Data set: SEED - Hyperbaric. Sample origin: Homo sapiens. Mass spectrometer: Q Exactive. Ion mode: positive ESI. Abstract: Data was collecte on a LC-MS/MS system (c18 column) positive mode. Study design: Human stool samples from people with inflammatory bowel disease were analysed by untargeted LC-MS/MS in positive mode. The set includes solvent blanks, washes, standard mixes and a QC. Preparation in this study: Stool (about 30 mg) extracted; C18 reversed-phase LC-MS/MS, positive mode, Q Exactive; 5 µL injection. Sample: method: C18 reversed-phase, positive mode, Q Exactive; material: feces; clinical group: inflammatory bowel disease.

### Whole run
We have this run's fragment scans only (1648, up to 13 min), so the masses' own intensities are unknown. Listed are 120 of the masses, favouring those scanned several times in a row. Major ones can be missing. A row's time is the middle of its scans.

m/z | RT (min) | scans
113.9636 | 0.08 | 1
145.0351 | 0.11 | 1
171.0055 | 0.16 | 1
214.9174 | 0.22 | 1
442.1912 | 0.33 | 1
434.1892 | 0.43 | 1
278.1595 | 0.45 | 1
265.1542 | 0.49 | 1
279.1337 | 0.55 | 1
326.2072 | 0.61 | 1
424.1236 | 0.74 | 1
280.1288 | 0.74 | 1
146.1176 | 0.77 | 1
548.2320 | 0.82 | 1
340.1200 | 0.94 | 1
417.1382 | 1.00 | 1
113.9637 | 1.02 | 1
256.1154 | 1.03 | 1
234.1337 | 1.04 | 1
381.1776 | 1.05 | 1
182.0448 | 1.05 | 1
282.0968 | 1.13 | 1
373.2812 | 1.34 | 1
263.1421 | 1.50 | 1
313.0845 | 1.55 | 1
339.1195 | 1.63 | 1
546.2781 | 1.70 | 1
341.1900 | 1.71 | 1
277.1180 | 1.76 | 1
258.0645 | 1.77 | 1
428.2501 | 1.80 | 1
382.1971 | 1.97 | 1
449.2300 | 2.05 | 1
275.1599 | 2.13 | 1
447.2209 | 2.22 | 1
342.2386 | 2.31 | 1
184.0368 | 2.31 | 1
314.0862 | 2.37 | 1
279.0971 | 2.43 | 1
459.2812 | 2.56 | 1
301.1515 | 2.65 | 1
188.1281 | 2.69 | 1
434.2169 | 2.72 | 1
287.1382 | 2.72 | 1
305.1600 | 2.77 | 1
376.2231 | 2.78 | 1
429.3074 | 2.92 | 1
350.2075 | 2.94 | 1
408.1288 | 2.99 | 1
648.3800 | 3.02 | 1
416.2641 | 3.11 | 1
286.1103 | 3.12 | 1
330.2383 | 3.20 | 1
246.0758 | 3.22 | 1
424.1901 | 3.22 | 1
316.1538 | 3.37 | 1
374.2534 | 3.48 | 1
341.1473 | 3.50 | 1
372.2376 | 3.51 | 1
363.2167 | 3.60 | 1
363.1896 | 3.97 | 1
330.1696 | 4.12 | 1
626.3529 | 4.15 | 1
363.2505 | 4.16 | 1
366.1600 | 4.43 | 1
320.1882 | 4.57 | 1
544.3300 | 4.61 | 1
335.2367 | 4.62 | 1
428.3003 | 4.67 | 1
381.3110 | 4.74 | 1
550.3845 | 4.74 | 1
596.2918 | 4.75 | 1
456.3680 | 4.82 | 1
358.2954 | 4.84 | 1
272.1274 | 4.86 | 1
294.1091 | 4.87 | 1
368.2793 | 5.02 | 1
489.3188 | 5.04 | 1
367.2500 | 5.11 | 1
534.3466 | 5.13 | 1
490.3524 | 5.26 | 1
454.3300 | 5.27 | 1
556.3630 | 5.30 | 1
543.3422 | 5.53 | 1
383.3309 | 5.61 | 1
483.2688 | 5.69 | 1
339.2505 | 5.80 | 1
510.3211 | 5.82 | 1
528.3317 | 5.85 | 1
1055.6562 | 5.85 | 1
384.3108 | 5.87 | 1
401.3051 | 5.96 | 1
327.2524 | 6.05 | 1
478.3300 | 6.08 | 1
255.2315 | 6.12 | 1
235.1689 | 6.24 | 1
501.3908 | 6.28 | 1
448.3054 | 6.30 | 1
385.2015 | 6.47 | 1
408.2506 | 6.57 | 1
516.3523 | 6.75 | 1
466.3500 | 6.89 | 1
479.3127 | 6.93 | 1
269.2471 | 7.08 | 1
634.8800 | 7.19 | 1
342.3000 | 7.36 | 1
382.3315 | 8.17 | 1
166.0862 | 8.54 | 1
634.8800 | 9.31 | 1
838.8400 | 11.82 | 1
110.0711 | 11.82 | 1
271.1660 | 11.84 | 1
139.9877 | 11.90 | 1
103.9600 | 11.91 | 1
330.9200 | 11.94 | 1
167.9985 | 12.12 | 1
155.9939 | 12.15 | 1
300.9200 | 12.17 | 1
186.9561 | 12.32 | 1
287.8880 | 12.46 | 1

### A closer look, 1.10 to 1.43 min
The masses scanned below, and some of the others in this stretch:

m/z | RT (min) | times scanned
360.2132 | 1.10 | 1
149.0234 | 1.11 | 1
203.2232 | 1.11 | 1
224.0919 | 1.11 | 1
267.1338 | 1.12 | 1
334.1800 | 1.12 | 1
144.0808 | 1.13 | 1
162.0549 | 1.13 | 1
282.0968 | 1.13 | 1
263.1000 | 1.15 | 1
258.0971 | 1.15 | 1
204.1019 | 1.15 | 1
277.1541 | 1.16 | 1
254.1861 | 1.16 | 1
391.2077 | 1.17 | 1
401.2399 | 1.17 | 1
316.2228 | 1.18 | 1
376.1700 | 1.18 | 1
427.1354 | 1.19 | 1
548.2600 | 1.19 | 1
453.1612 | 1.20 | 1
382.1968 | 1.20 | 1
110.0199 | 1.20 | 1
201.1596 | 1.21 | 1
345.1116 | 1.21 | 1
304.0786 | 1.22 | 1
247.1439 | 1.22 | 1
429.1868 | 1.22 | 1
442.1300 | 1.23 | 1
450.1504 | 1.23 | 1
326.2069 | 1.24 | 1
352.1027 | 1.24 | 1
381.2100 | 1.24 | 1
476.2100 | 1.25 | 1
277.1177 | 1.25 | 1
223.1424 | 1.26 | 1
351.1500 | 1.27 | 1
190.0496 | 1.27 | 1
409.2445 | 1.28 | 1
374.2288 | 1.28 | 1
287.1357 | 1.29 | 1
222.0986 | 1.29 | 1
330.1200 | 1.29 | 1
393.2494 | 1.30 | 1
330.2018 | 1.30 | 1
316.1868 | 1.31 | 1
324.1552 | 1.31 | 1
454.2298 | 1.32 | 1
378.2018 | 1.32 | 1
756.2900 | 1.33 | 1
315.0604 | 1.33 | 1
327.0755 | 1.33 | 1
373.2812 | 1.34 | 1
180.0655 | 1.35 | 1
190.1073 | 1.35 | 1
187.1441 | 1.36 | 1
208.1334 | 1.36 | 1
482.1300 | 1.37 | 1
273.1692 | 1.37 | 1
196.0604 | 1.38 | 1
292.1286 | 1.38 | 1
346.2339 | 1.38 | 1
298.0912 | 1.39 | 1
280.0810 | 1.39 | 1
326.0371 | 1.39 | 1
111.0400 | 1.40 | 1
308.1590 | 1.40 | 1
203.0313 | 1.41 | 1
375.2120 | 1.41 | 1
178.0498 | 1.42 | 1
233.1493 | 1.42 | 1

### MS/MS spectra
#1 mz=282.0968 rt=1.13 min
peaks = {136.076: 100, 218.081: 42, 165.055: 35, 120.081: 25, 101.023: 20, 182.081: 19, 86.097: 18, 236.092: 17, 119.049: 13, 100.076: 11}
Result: [M+H]+ of C13H15NO6, probably O=C(O)CCC(=O)NC(Cc1ccc(O)cc1)C(=O)O. Class: Carboxylic acids and derivatives.
Fragment ions: 236.092: C12H14NO4+; 218.081: C12H12NO3+; 182.081: C9H12NO3+ (piece *NC(Cc1ccc(O)cc1)C(=O)O); 165.055: C9H9O3+ (piece *C(Cc1ccc(O)cc1)C(=O)O); 136.076: C8H10NO+ tyrosine immonium; 120.081: C8H10N+ phenylalanine immonium; 119.049: C8H7O+; 101.023: C4H5O3+ (piece *C(=O)CCC(=O)O); 100.076: C5H10NO+; 86.097: C5H12N+
Structure candidates for C13H15NO6 [M+H]+, most likely first: O=C(O)CCC(=O)NC(Cc1ccc(O)cc1)C(=O)O: 0.72; something else: 0.28

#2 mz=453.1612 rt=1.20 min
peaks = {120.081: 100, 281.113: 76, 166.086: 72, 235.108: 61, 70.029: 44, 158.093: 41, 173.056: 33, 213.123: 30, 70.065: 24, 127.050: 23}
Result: Ion C19H25N4O9+, likely [M+H]+ of C19H24N4O9; structure open. Class: Polypeptides.
Fragment ions: 281.113: C13H17N2O5+; 235.108: C12H15N2O3+; 213.123: C10H17N2O3+; 173.056: C6H9N2O4+; 166.086: C9H12NO2+; 158.093: C6H12N3O2+; 127.050: C5H7N2O2+; 120.081: C8H10N+; 70.065: C4H8N+; 70.029: C3H4NO+
Structure candidates for C19H24N4O9 [M+H]+, most likely first: NC(CC(=O)O)C(=O)NCC(=O)NC(CC(=O)O)C(=O)NC(Cc1ccccc1)C(=O)O (in silico): 0.13; NC(CC(=O)O)C(=O)NCC(=O)NC(CC(=O)NC(Cc1ccccc1)C(=O)O)C(=O)O (in silico): 0.03; something else: 0.84

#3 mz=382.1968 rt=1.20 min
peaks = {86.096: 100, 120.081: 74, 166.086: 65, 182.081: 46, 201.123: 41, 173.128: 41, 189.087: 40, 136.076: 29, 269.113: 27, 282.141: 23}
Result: Tentatively Leu-Ser-Tyr, CC(C)CC(N)C(=O)NC(CO)C(=O)NC(Cc1ccc(O)cc1)C(=O)O or a related isomer (C18H27N3O6, [M+H]+). Class: Polypeptides.
Fragment ions: 269.113: C12H17N2O5+; 201.123: C9H17N2O3+; 189.087: C7H13N2O4+; 182.081: C9H12NO3+; 173.128: C8H17N2O2+; 166.086: C9H12NO2+; 136.076: C8H10NO+; 120.081: C8H10N+; 86.096: C5H12N+
Structure candidates for C18H27N3O6 [M+H]+, most likely first: Leu-Ser-Tyr, CC(C)CC(N)C(=O)NC(CO)C(=O)NC(Cc1ccc(O)cc1)C(=O)O: 0.10; something else: 0.90

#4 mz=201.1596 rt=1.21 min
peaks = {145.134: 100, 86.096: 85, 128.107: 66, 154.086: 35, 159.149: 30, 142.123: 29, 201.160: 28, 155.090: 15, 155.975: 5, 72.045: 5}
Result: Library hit: CCC(=O)NCCCCCNC(C)=O; C10H20N2O2; [M+H]+.
Fragment ions: 201.160: C10H21N2O2+ precursor; 159.149: C8H19N2O+; 145.134: C7H17N2O+ (piece *NCCCCCNC(C)=O); 142.123: C8H16NO+ (piece *CCCCCNC(=O)CC); 128.107: C7H14NO+; 86.096: C5H12N+; 72.045: C3H6NO+

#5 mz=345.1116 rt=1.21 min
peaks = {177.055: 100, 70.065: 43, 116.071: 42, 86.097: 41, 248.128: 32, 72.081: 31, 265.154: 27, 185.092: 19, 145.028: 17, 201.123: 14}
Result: [M+H]+ of C14H20N2O6S; best candidate, uncertain: COc1cc(C=CC(O)=NCCCCN)ccc1OS(=O)(=O)O.
Fragment ions: 265.154: C14H21N2O3+; 248.128: C14H18NO3+; 201.123: C9H17N2O3+; 185.092: C8H13N2O3+; 177.055: C10H9O3+; 145.028: C9H5O2+; 116.071: C5H10NO2+; 86.097: C5H12N+; 72.081: C4H10N+; 70.065: C4H8N+
Structure candidates for C14H20N2O6S [M+H]+, most likely first: COc1cc(C=CC(O)=NCCCCN)ccc1OS(=O)(=O)O: 0.69; something else: 0.31

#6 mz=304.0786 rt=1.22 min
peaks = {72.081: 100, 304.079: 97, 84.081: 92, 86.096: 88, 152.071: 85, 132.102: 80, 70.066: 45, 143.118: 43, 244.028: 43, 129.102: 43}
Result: Appears at about the same time as scan 1, and the two masses fit one molecule, C13H15NO6, as [M+H]+ there and [M+Na]+ here. [M+Na]+ of C13H15NO6; best candidate, uncertain: O=C(O)CCC(=O)NC(Cc1ccc(O)cc1)C(=O)O. Class: Carboxylic acids and derivatives. Another ion of the same compound would help confirm this.
Fragment ions: 304.079: C13H15NNaO6+ precursor; 152.071: C8H10NO2+; 86.096: C5H12N+; 84.081: C5H10N+; 72.081: C4H10N+; 70.066: C4H8N+

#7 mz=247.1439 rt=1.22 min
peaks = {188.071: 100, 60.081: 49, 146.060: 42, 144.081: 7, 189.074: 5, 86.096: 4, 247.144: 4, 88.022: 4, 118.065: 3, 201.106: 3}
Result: Putatively Hypaphorine (C14H18N2O2, [M+H]+): c12ccccc1[nH]cc2CC(C(=O)[O-])[N+](C)(C)C. (Organic acids and derivatives / Carboxylic acids and derivatives).
Fragment ions: 247.144: C14H19N2O2+ precursor; 188.071: C11H10NO2+; 146.060: C9H8NO+; 144.081: C10H10N+; 118.065: C8H8N+ (piece *c1c[nH]c2ccccc12); 60.081: C3H10N+ protonated trimethylamine

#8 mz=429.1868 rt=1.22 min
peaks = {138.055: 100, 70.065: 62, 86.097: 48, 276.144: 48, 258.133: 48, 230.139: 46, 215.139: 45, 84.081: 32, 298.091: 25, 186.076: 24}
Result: Candidate ion formulas, none certain: C19H29N2O9+ 0.61. Under C19H29N2O9+: fragments: 298.091 C13H16NO7+, 276.144 C12H22NO6+, 258.133 C12H20NO5+, 230.139 C11H20NO4+, 215.139 C10H19N2O3+, 186.076 C8H12NO4+, 138.055 C7H8NO2+, 86.097 C5H12N+, 84.081 C5H10N+, 70.065 C4H8N+.

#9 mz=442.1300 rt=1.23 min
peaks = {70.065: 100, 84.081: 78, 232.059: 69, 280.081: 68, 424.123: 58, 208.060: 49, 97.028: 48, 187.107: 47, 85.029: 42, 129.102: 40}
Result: Fragments with one fitting formula: 97.028 C5H5O2+, 85.029 C4H5O2+, 84.081 C5H10N+, 70.065 C4H8N+.

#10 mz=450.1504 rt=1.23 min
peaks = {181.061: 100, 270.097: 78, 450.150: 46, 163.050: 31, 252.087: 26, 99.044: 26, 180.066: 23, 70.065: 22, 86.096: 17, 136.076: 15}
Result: Candidate ion formulas, none certain: C20H24N3O9+ 0.68. The first would be C20H23N3O9 as [M+H]+. Under C20H24N3O9+: assigned product ions: 270.097 C12H16NO6+, 252.087 C12H14NO5+, 181.061 C8H9N2O3+, 180.066 C9H10NO3+, 163.050 C8H7N2O2+, 136.076 C8H10NO+, 99.044 C5H7O2+, 86.096 C5H12N+, 70.065 C4H8N+.

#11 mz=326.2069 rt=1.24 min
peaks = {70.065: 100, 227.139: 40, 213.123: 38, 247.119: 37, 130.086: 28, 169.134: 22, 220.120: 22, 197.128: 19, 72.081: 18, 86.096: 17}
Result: Ion C16H28N3O4+, likely [M+H]+ of C16H27N3O4; structure open.
Fragment ions: 227.139: C11H19N2O3+; 213.123: C10H17N2O3+; 197.128: C10H17N2O2+; 169.134: C9H17N2O+; 130.086: C6H12NO2+; 86.096: C5H12N+; 72.081: C4H10N+; 70.065: C4H8N+
Structure candidates for C16H27N3O4 [M+H]+, most likely first: Ile-Pro-Pro, CCC(C)C(N)C(=O)N1CCCC1C(=O)N1CCCC1C(=O)O: 0.32; Leu-Pro-Pro, CC(C)CC(N)C(=O)N1CCCC1C(=O)N1CCCC1C(=O)O: 0.25; Pro-Ile-Pro, CCC(C)C(NC(=O)C1CCCN1)C(=O)N1CCCC1C(=O)O: 0.04; Pro-Leu-Pro, CC(C)CC(NC(=O)C1CCCN1)C(=O)N1CCCC1C(=O)O: 0.04; something else: 0.35

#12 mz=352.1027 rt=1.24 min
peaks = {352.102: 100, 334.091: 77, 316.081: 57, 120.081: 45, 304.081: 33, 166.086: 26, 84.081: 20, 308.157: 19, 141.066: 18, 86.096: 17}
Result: Precursor loses 2 H2O to 316.081. Fragments with one fitting formula: 141.066 C6H9N2O2+, 120.081 C8H10N+, 86.096 C5H12N+, 84.081 C5H10N+.

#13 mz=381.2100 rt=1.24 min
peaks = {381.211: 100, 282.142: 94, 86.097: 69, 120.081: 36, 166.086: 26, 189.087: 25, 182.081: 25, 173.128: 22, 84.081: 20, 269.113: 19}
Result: Ion C16H30N4NaO5+, likely [M+Na]+ of C16H30N4O5; structure open. Class: Polypeptides. Another ion of the same compound would help confirm this.
Fragment ions: 381.211: C16H30N4NaO5+ precursor; 282.142: C11H21N3NaO4+; 269.113: C12H17N2O5+; 189.087: C7H13N2O4+; 182.081: C9H12NO3+; 173.128: C8H17N2O2+; 166.086: C9H12NO2+; 120.081: C8H10N+; 86.097: C5H12N+; 84.081: C5H10N+

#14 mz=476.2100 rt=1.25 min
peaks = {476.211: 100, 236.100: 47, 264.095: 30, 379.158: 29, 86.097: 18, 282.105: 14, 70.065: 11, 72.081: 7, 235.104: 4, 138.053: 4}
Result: Ion C20H31N5NaO7+, likely [M+Na]+ of C20H31N5O7; structure open. Class: Polypeptides.
Fragment ions: 476.211: C20H31N5NaO7+ precursor; 379.158: C15H24N4NaO6+; 264.095: C10H15N3NaO4+; 236.100: C9H15N3NaO3+; 235.104: C7H15N4O5+; 138.053: C5H9NNaO2+; 86.097: C5H12N+; 72.081: C4H10N+; 70.065: C4H8N+
Structure candidates for C20H31N5O7 [M+Na]+, most likely first: NC(=O)CCC(NC(=O)C1CC(O)CN1)C(=O)N1CCCC1C(=O)N1CCCC1C(=O)O (in silico): 0.11; CC(=O)NC(C)C(=O)NC(CCC(N)=O)C(=O)N1CCCC1C(=O)N1CCCC1C(=O)O (in silico): 0.06; something else: 0.83

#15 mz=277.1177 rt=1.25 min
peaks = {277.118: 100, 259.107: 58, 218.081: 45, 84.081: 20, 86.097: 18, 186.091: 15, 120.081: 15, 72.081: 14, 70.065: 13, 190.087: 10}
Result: The ion is C14H17N2O4+. A better scan would help confirm this.
Fragment ions: 277.118: C14H17N2O4+ precursor; 259.107: C14H15N2O3+; 218.081: C12H12NO3+; 190.087: C11H12NO2+; 186.091: C12H12NO+; 120.081: C8H10N+; 86.097: C5H12N+; 84.081: C5H10N+; 72.081: C4H10N+; 70.065: C4H8N+

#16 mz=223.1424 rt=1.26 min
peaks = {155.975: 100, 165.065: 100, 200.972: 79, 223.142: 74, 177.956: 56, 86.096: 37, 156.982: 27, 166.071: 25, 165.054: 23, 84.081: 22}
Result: Comes out with scan 4, and together they fit one molecule, C10H20N2O2, as [M+H]+ there and [M+Na]+ here. The ion is then C10H20N2NaO2+.

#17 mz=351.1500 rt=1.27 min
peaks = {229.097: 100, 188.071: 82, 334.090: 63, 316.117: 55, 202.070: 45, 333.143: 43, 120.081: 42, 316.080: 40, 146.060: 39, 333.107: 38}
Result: Fragments with one fitting formula: 120.081 C8H10N+.

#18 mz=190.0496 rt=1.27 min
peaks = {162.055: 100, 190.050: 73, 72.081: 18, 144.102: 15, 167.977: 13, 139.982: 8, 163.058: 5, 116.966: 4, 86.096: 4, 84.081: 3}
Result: Ion C10H8NO3+, likely [M+H]+ of C10H7NO3; structure open.
Fragment ions: 190.050: C10H8NO3+ precursor; 162.055: C9H8NO2+
Structure candidates for C10H7NO3 [M+H]+, most likely first: Kynurenic acid, O=C(O)c1cc(=O)c2ccccc2[nH]1: 0.40; 8-hydroxy-2-quinolinecarboxylic acid, O=C(O)c1ccc2cccc(O)c2n1: 0.08; something else: 0.52

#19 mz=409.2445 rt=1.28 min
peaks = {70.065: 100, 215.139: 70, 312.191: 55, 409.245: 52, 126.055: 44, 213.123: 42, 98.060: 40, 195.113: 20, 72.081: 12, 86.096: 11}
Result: Ion C20H33N4O5+, likely [M+H]+ of C20H32N4O5; structure open. Class: Polypeptides.
Fragment ions: 409.245: C20H33N4O5+ precursor; 312.191: C15H26N3O4+; 215.139: C10H19N2O3+; 213.123: C10H17N2O3+; 195.113: C10H15N2O2+; 126.055: C6H8NO2+; 98.060: C5H8NO+; 86.096: C5H12N+; 72.081: C4H10N+; 70.065: C4H8N+
Structure candidates for C20H32N4O5 [M+H]+, most likely first: CC(C)C(NC(=O)C1CCCN1C(=O)C1CCCN1C(=O)C1CCCN1)C(=O)O (in silico): 0.22; something else: 0.78

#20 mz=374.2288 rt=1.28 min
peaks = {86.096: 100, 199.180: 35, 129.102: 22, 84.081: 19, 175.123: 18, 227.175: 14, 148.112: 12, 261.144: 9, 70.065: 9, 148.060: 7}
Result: Tentatively Ile-Ile-Glu, CCC(C)C(N)C(=O)NC(C(=O)NC(CCC(=O)O)C(=O)O)C(C)CC or a related isomer (C17H31N3O6, [M+H]+).
Fragment ions: 261.144: C11H21N2O5+; 227.175: C12H23N2O2+; 199.180: C11H23N2O+; 175.123: C11H15N2+; 148.112: C10H14N+; 148.060: C5H10NO4+; 129.102: C6H13N2O+; 86.096: C5H12N+; 84.081: C5H10N+; 70.065: C4H8N+
Structure candidates for C17H31N3O6 [M+H]+, most likely first: Ile-Ile-Glu, CCC(C)C(N)C(=O)NC(C(=O)NC(CCC(=O)O)C(=O)O)C(C)CC: 0.16; Leu-Leu-Glu, CC(C)CC(N)C(=O)NC(CC(C)C)C(=O)NC(CCC(=O)O)C(=O)O: 0.10; Ile-Leu-Glu, CCC(C)C(N)C(=O)NC(CC(C)C)C(=O)NC(CCC(=O)O)C(=O)O: 0.07; Leu-Ile-Glu, CCC(C)C(NC(=O)C(N)CC(C)C)C(=O)NC(CCC(=O)O)C(=O)O: 0.05; something else: 0.62

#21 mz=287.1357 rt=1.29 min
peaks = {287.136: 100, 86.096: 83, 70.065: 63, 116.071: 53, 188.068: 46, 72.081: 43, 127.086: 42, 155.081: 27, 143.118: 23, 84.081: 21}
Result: Ion formula probably C11H19N4O5+. The call may need more than this one scan.
Fragment ions: 287.136: C11H19N4O5+ precursor; 155.081: C7H11N2O2+; 143.118: C7H15N2O+; 127.086: C6H11N2O+; 116.071: C5H10NO2+; 86.096: C5H12N+; 84.081: C5H10N+; 72.081: C4H10N+; 70.065: C4H8N+

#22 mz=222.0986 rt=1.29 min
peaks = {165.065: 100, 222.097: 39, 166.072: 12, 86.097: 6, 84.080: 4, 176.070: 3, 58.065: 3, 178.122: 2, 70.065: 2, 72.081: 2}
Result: Ion C9H12N5O2+, likely [M+H]+ of C9H11N5O2; structure open. Class: Pteridines and derivatives.
Fragment ions: 222.097: C9H12N5O2+ precursor; 166.072: C6H8N5O+; 165.065: C6H7N5O+•

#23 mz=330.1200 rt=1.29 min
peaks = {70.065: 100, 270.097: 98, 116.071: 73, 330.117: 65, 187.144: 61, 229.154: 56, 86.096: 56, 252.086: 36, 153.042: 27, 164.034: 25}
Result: Ion C14H20NO8+, likely [M+H]+ of C14H19NO8; structure open.
Fragment ions: 330.117: C14H20NO8+ precursor; 270.097: C12H16NO6+; 252.086: C12H14NO5+; 164.034: C8H6NO3+; 153.042: C7H7NO3+•; 116.071: C5H10NO2+; 86.096: C5H12N+; 70.065: C4H8N+

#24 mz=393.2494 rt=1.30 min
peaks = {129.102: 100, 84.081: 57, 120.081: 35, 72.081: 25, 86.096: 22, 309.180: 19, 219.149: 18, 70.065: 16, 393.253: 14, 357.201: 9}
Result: Likely Val-Lys-Phe, CC(C)C(N)C(=O)NC(CCCCN)C(=O)NC(Cc1ccccc1)C(=O)O or a close isomer (C20H32N4O4, [M+H]+).
Fragment ions: 393.253: C20H33N4O4+ precursor; 309.180: C16H25N2O4+; 219.149: C13H19N2O+; 129.102: C6H13N2O+; 120.081: C8H10N+; 86.096: C5H12N+; 84.081: C5H10N+; 72.081: C4H10N+; 70.065: C4H8N+

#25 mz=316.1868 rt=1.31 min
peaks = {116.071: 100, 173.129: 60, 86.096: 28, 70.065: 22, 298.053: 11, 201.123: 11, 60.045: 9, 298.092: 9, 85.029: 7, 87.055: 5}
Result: Ion C14H26N3O5+, likely [M+H]+ of C14H25N3O5; structure open. Class: Carboxylic acids and derivatives.
Fragment ions: 201.123: C9H17N2O3+; 173.129: C8H17N2O2+; 116.071: C5H10NO2+; 87.055: C3H7N2O+; 86.096: C5H12N+; 85.029: C4H5O2+; 70.065: C4H8N+; 60.045: C2H6NO+
Structure candidates for C14H25N3O5 [M+H]+, most likely first: Ser-Ile-Pro, CCC(C)C(NC(=O)C(N)CO)C(=O)N1CCCC1C(=O)O: 0.22; Ser-Leu-Pro, CC(C)CC(NC(=O)C(N)CO)C(=O)N1CCCC1C(=O)O: 0.17; something else: 0.61

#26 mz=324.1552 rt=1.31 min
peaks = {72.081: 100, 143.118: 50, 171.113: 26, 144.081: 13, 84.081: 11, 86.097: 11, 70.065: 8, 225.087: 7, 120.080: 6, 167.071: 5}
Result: C15H22N3O5+ fits the precursor's mass; [M+H]+ of C15H21N3O5. Structure not assigned.
Fragment ions: 225.087: C10H13N2O4+; 171.113: C8H15N2O2+; 167.071: C9H11O3+; 144.081: C10H10N+; 143.118: C7H15N2O+; 120.080: C8H10N+; 86.097: C5H12N+; 84.081: C5H10N+; 72.081: C4H10N+; 70.065: C4H8N+

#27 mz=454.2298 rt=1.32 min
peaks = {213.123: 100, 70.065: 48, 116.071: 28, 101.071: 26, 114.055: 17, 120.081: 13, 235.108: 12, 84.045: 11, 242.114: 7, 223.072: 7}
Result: Elutes with scan 14, and the two masses fit one molecule, C20H31N5O7, as [M+Na]+ there and [M+H]+ here. So this ion is probably C20H32N5O7+.
Fragment ions: 242.114: C10H16N3O4+; 235.108: C12H15N2O3+; 223.072: C10H11N2O4+; 213.123: C10H17N2O3+; 120.081: C8H10N+; 116.071: C5H10NO2+; 114.055: C5H8NO2+; 101.071: C4H9N2O+; 84.045: C4H6NO+; 70.065: C4H8N+
Structure candidates for C20H31N5O7 [M+H]+, most likely first: CC(=O)NC(C)C(=O)NC(CCC(N)=O)C(=O)N1CCCC1C(=O)N1CCCC1C(=O)O (in silico): 0.22; something else: 0.78

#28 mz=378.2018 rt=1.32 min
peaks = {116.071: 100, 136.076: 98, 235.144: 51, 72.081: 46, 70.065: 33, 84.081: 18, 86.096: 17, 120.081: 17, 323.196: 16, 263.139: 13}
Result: Tentatively Val-Tyr-Pro, CC(C)C(N)C(=O)NC(Cc1ccc(O)cc1)C(=O)N1CCCC1C(=O)O or a related isomer (C19H27N3O5, [M+H]+). Class: Carboxylic acids and derivatives.
Fragment ions: 323.196: C17H27N2O4+; 263.139: C14H19N2O3+; 235.144: C13H19N2O2+; 136.076: C8H10NO+; 120.081: C8H10N+; 116.071: C5H10NO2+; 86.096: C5H12N+; 84.081: C5H10N+; 72.081: C4H10N+; 70.065: C4H8N+
Structure candidates for C19H27N3O5 [M+H]+, most likely first: Val-Tyr-Pro, CC(C)C(N)C(=O)NC(Cc1ccc(O)cc1)C(=O)N1CCCC1C(=O)O: 0.24; Tyr-Val-Pro, CC(C)C(NC(=O)C(N)Cc1ccc(O)cc1)C(=O)N1CCCC1C(=O)O: 0.21; something else: 0.55

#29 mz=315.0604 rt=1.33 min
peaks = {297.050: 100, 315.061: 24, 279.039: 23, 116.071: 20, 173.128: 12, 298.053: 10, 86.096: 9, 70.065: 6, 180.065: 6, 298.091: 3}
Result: Ion C15H11N2O6+, likely [M+H]+ of C15H10N2O6; structure open.
Fragment ions: 315.061: C15H11N2O6+ precursor; 297.050: C15H9N2O5+

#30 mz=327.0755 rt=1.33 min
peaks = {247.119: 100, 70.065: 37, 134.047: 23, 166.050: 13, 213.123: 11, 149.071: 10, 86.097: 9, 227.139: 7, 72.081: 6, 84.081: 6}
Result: Candidate ion formulas, none certain: C12H15N4O5S+ 0.35. Precursor loses SO3 to 247.119. Fragments with one fitting formula: 86.097 C5H12N+, 84.081 C5H10N+, 72.081 C4H10N+, 70.065 C4H8N+.

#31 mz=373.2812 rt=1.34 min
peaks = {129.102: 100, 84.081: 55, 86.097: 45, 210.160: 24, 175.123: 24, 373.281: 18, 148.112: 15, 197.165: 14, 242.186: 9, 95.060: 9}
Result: Ion C18H37N4O4+, likely [M+H]+ of C18H36N4O4; structure open.
Fragment ions: 373.281: C18H37N4O4+ precursor; 242.186: C12H24N3O2+; 210.160: C11H20N3O+; 197.165: C11H21N2O+; 175.123: C11H15N2+; 148.112: C10H14N+; 129.102: C6H13N2O+; 95.060: C5H7N2+; 86.097: C5H12N+; 84.081: C5H10N+
Structure candidates for C18H36N4O4 [M+H]+, most likely first: Lys-Leu-Leu, CC(C)CC(NC(=O)C(CC(C)C)NC(=O)C(N)CCCCN)C(=O)O: 0.08; Lys-Leu-Ile, CCC(C)C(NC(=O)C(CC(C)C)NC(=O)C(N)CCCCN)C(=O)O: 0.04; Lys-Ile-Leu, CCC(C)C(NC(=O)C(N)CCCCN)C(=O)NC(CC(C)C)C(=O)O: 0.04; Lys-Ile-Ile, CCC(C)C(NC(=O)C(NC(=O)C(N)CCCCN)C(C)CC)C(=O)O: 0.04; something else: 0.80

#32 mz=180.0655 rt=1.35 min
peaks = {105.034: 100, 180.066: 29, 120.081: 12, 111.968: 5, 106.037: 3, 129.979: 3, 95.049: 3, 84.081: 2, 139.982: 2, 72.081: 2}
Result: The ion is C9H10NO3+. Class: Benzene and substituted derivatives.
Fragment ions: 180.066: C9H10NO3+ precursor; 105.034: C7H5O+

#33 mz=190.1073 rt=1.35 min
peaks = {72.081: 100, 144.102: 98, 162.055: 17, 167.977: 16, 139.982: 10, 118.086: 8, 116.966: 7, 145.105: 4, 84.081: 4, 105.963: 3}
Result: The ion is C8H16NO4+.
Fragment ions: 144.102: C7H14NO2+; 118.086: C5H12NO2+; 72.081: C4H10N+

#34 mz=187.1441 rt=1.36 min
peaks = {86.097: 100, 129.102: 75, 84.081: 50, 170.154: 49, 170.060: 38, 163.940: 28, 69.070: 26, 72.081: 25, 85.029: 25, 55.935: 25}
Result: The ion is C9H19N2O2+.
Fragment ions: 129.102: C6H13N2O+; 86.097: C5H12N+; 85.029: C4H5O2+; 84.081: C5H10N+; 72.081: C4H10N+; 69.070: C5H9+

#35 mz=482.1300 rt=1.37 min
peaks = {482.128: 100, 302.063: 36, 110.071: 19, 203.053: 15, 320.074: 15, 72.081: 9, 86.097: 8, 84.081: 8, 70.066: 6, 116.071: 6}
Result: Fragments with one fitting formula: 116.071 C5H10NO2+, 110.071 C5H8N3+, 86.097 C5H12N+, 84.081 C5H10N+, 72.081 C4H10N+, 70.066 C4H8N+.

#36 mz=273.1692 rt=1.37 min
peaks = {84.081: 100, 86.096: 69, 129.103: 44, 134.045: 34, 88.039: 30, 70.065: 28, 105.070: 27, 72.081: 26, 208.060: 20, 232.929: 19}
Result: Fragments with one fitting formula: 129.103 C6H13N2O+, 105.070 C8H9+, 86.096 C5H12N+, 84.081 C5H10N+, 72.081 C4H10N+, 70.065 C4H8N+.

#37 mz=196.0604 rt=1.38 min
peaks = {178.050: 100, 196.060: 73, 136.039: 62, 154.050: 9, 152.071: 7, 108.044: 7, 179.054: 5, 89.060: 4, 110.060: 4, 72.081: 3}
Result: Ion C9H10NO4+, likely [M+H]+ of C9H9NO4; structure open.
Fragment ions: 196.060: C9H10NO4+ precursor; 178.050: C9H8NO3+; 154.050: C7H8NO3+; 152.071: C8H10NO2+; 136.039: C7H6NO2+; 108.044: C6H6NO+

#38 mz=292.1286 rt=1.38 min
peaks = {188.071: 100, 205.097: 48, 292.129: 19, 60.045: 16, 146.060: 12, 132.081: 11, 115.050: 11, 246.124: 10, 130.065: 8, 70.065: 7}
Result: Likely NC(CO)C(=O)NC(Cc1c[nH]c2ccccc12)C(=O)O or a close isomer (C14H17N3O4, [M+H]+). Class: Carboxylic acids and derivatives.
Fragment ions: 292.129: C14H18N3O4+ precursor; 246.124: C13H16N3O2+; 205.097: C11H13N2O2+; 188.071: C11H10NO2+; 146.060: C9H8NO+; 132.081: C9H10N+; 130.065: C9H8N+; 115.050: C4H7N2O2+; 70.065: C4H8N+; 60.045: C2H6NO+

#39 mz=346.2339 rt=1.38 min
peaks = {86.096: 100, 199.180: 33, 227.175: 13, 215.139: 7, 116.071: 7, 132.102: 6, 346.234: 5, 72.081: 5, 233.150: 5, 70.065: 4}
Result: Tentatively Leu-Leu-Thr, CC(C)CC(N)C(=O)NC(CC(C)C)C(=O)NC(C(=O)O)C(C)O or a related isomer (C16H31N3O5, [M+H]+).
Fragment ions: 346.234: C16H32N3O5+ precursor; 233.150: C10H21N2O4+; 227.175: C12H23N2O2+; 215.139: C10H19N2O3+; 199.180: C11H23N2O+; 132.102: C6H14NO2+; 116.071: C5H10NO2+; 86.096: C5H12N+; 72.081: C4H10N+

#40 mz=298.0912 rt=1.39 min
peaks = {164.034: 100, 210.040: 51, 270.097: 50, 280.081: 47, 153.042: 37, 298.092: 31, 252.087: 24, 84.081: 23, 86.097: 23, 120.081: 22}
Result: The ion is C13H16NO7+.
Fragment ions: 298.092: C13H16NO7+ precursor; 280.081: C13H14NO6+; 270.097: C12H16NO6+; 252.087: C12H14NO5+; 210.040: C9H8NO5+; 164.034: C8H6NO3+; 153.042: C7H7NO3+•; 120.081: C8H10N+; 86.097: C5H12N+; 84.081: C5H10N+

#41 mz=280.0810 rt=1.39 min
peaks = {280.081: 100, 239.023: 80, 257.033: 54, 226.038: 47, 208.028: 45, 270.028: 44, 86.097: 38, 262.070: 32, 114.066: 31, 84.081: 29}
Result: The ion is C13H14NO6+. May be an in-source fragment.

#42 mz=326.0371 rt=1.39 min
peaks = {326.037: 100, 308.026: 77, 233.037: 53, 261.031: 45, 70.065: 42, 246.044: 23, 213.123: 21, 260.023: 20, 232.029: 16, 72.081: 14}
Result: [M+H]+ of C11H11N5O3S2, probably Urothion, CSc1c(C(O)CO)sc2nc3nc(N)[nH]c(=O)c3nc12. Class: Pteridines and derivatives.
Fragment ions: 326.037: C11H12N5O3S2+ precursor; 308.026: C11H10N5O2S2+; 261.031: C10H7N5O2S+•; 260.023: C10H6N5O2S+; 246.044: C10H8N5OS+; 233.037: C9H7N5OS+•; 232.029: C9H6N5OS+; 70.065: C4H8N+
Structure candidates for C11H11N5O3S2 [M+H]+, most likely first: Urothion, CSc1c(C(O)CO)sc2nc3nc(N)[nH]c(=O)c3nc12: 0.76; something else: 0.24

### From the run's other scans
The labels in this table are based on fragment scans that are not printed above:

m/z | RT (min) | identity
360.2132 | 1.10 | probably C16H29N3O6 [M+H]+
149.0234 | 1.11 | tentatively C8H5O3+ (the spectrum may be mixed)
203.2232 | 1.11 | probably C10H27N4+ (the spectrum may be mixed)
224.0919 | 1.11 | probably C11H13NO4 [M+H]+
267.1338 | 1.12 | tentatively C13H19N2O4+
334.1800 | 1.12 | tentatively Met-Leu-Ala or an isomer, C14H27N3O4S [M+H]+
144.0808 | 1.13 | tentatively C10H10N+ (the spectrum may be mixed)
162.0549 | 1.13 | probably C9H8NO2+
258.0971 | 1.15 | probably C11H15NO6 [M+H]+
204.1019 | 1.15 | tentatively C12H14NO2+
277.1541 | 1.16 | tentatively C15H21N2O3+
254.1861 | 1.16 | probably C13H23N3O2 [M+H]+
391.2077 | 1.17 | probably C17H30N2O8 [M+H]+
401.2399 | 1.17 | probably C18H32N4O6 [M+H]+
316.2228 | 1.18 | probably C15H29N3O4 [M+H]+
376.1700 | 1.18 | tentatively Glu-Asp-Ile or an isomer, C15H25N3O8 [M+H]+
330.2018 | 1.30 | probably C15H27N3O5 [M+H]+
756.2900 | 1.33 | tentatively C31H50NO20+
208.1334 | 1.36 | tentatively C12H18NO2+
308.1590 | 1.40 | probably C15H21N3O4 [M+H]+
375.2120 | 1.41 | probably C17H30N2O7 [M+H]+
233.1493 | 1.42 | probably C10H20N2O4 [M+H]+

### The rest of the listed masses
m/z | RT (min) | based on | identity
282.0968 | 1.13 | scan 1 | likely O=C(O)CCC(=O)NC(Cc1ccc(O)cc1)C(=O)O, C13H15NO6 [M+H]+
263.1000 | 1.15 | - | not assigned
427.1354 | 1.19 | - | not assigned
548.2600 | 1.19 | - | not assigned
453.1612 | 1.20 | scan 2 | probably C19H24N4O9 [M+H]+
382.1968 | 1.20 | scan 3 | tentatively Leu-Ser-Tyr or an isomer, C18H27N3O6 [M+H]+
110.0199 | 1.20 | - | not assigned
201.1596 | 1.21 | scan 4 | putatively CCC(=O)NCCCCCNC(C)=O, C10H20N2O2 [M+H]+
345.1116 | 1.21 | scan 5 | tentatively COc1cc(C=CC(O)=NCCCCN)ccc1OS(=O)(=O)O, C14H20N2O6S [M+H]+
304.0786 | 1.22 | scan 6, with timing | probably [M+Na]+ of the molecule that gives 282.0968 (likely O=C(O)CCC(=O)NC(Cc1ccc(O)cc1)C(=O)O)
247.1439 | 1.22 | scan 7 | putatively Hypaphorine, C14H18N2O2 [M+H]+
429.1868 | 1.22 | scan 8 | not assigned
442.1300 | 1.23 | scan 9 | not assigned
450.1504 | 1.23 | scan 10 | not assigned
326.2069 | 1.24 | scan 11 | probably C16H27N3O4 [M+H]+
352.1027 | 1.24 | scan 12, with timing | probably [M+Na]+ of the molecule that gives 330.1200 (C14H19NO8)
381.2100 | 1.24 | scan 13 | probably C16H30N4O5 [M+Na]+
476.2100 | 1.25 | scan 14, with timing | probably [M+Na]+ of the molecule that gives 454.2298 (C20H31N5O7)
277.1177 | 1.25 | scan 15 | probably C14H17N2O4+
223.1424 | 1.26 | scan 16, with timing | probably [M+Na]+ of the molecule that gives 201.1596 (putatively CCC(=O)NCCCCCNC(C)=O)
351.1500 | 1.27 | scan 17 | not assigned
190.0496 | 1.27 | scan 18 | probably C10H7NO3 [M+H]+
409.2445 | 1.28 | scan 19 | probably C20H32N4O5 [M+H]+
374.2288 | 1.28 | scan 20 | tentatively Ile-Ile-Glu or an isomer, C17H31N3O6 [M+H]+
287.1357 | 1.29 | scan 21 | tentatively C11H19N4O5+
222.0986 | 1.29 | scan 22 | probably C9H11N5O2 [M+H]+
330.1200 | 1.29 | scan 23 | probably C14H19NO8 [M+H]+
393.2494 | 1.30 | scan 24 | likely Val-Lys-Phe or an isomer, C20H32N4O4 [M+H]+
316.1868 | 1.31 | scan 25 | probably C14H25N3O5 [M+H]+
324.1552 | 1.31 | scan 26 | probably C15H21N3O5 [M+H]+
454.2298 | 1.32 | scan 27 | probably C20H31N5O7 [M+H]+
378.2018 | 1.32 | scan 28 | tentatively Val-Tyr-Pro or an isomer, C19H27N3O5 [M+H]+
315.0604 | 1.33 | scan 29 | probably C15H10N2O6 [M+H]+
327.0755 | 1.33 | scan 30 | not assigned
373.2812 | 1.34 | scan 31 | probably C18H36N4O4 [M+H]+
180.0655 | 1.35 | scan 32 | C9H10NO3+
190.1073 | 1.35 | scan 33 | C8H16NO4+
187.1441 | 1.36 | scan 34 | C9H19N2O2+
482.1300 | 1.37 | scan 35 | not assigned
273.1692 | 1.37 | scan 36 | not assigned
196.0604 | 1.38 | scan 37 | probably C9H9NO4 [M+H]+
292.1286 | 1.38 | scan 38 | likely NC(CO)C(=O)NC(Cc1c[nH]c2ccccc12)C(=O)O or an isomer, C14H17N3O4 [M+H]+
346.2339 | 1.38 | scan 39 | tentatively Leu-Leu-Thr or an isomer, C16H31N3O5 [M+H]+
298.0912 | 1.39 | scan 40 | C13H16NO7+
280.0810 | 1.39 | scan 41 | probably C13H14NO6+
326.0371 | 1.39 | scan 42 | likely Urothion, C11H11N5O3S2 [M+H]+
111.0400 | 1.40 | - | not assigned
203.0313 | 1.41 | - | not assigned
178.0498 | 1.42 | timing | probably [M+H-H2O]+ of the molecule that gives 196.0604 (C9H9NO4)

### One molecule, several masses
- At 1.13 min, 2 masses probably come from one molecule, likely O=C(O)CCC(=O)NC(Cc1ccc(O)cc1)C(=O)O (C13H15NO6): 282.0968 [M+H]+ and 304.0786 [M+Na]+.
- At 1.21 min, 2 masses probably come from one molecule, putatively CCC(=O)NCCCCCNC(C)=O (C10H20N2O2): 201.1596 [M+H]+ and 223.1424 [M+Na]+.
- At 1.29 min, 2 masses probably come from one molecule, C14H19NO8: 330.1200 [M+H]+ and 352.1027 [M+Na]+.
- At 1.32 min, 2 masses probably come from one molecule, C20H31N5O7: 454.2298 [M+H]+ and 476.2100 [M+Na]+.
- At 1.38 min, 2 masses probably come from one molecule, C9H9NO4: 196.0604 [M+H]+ and 178.0498 [M+H-H2O]+.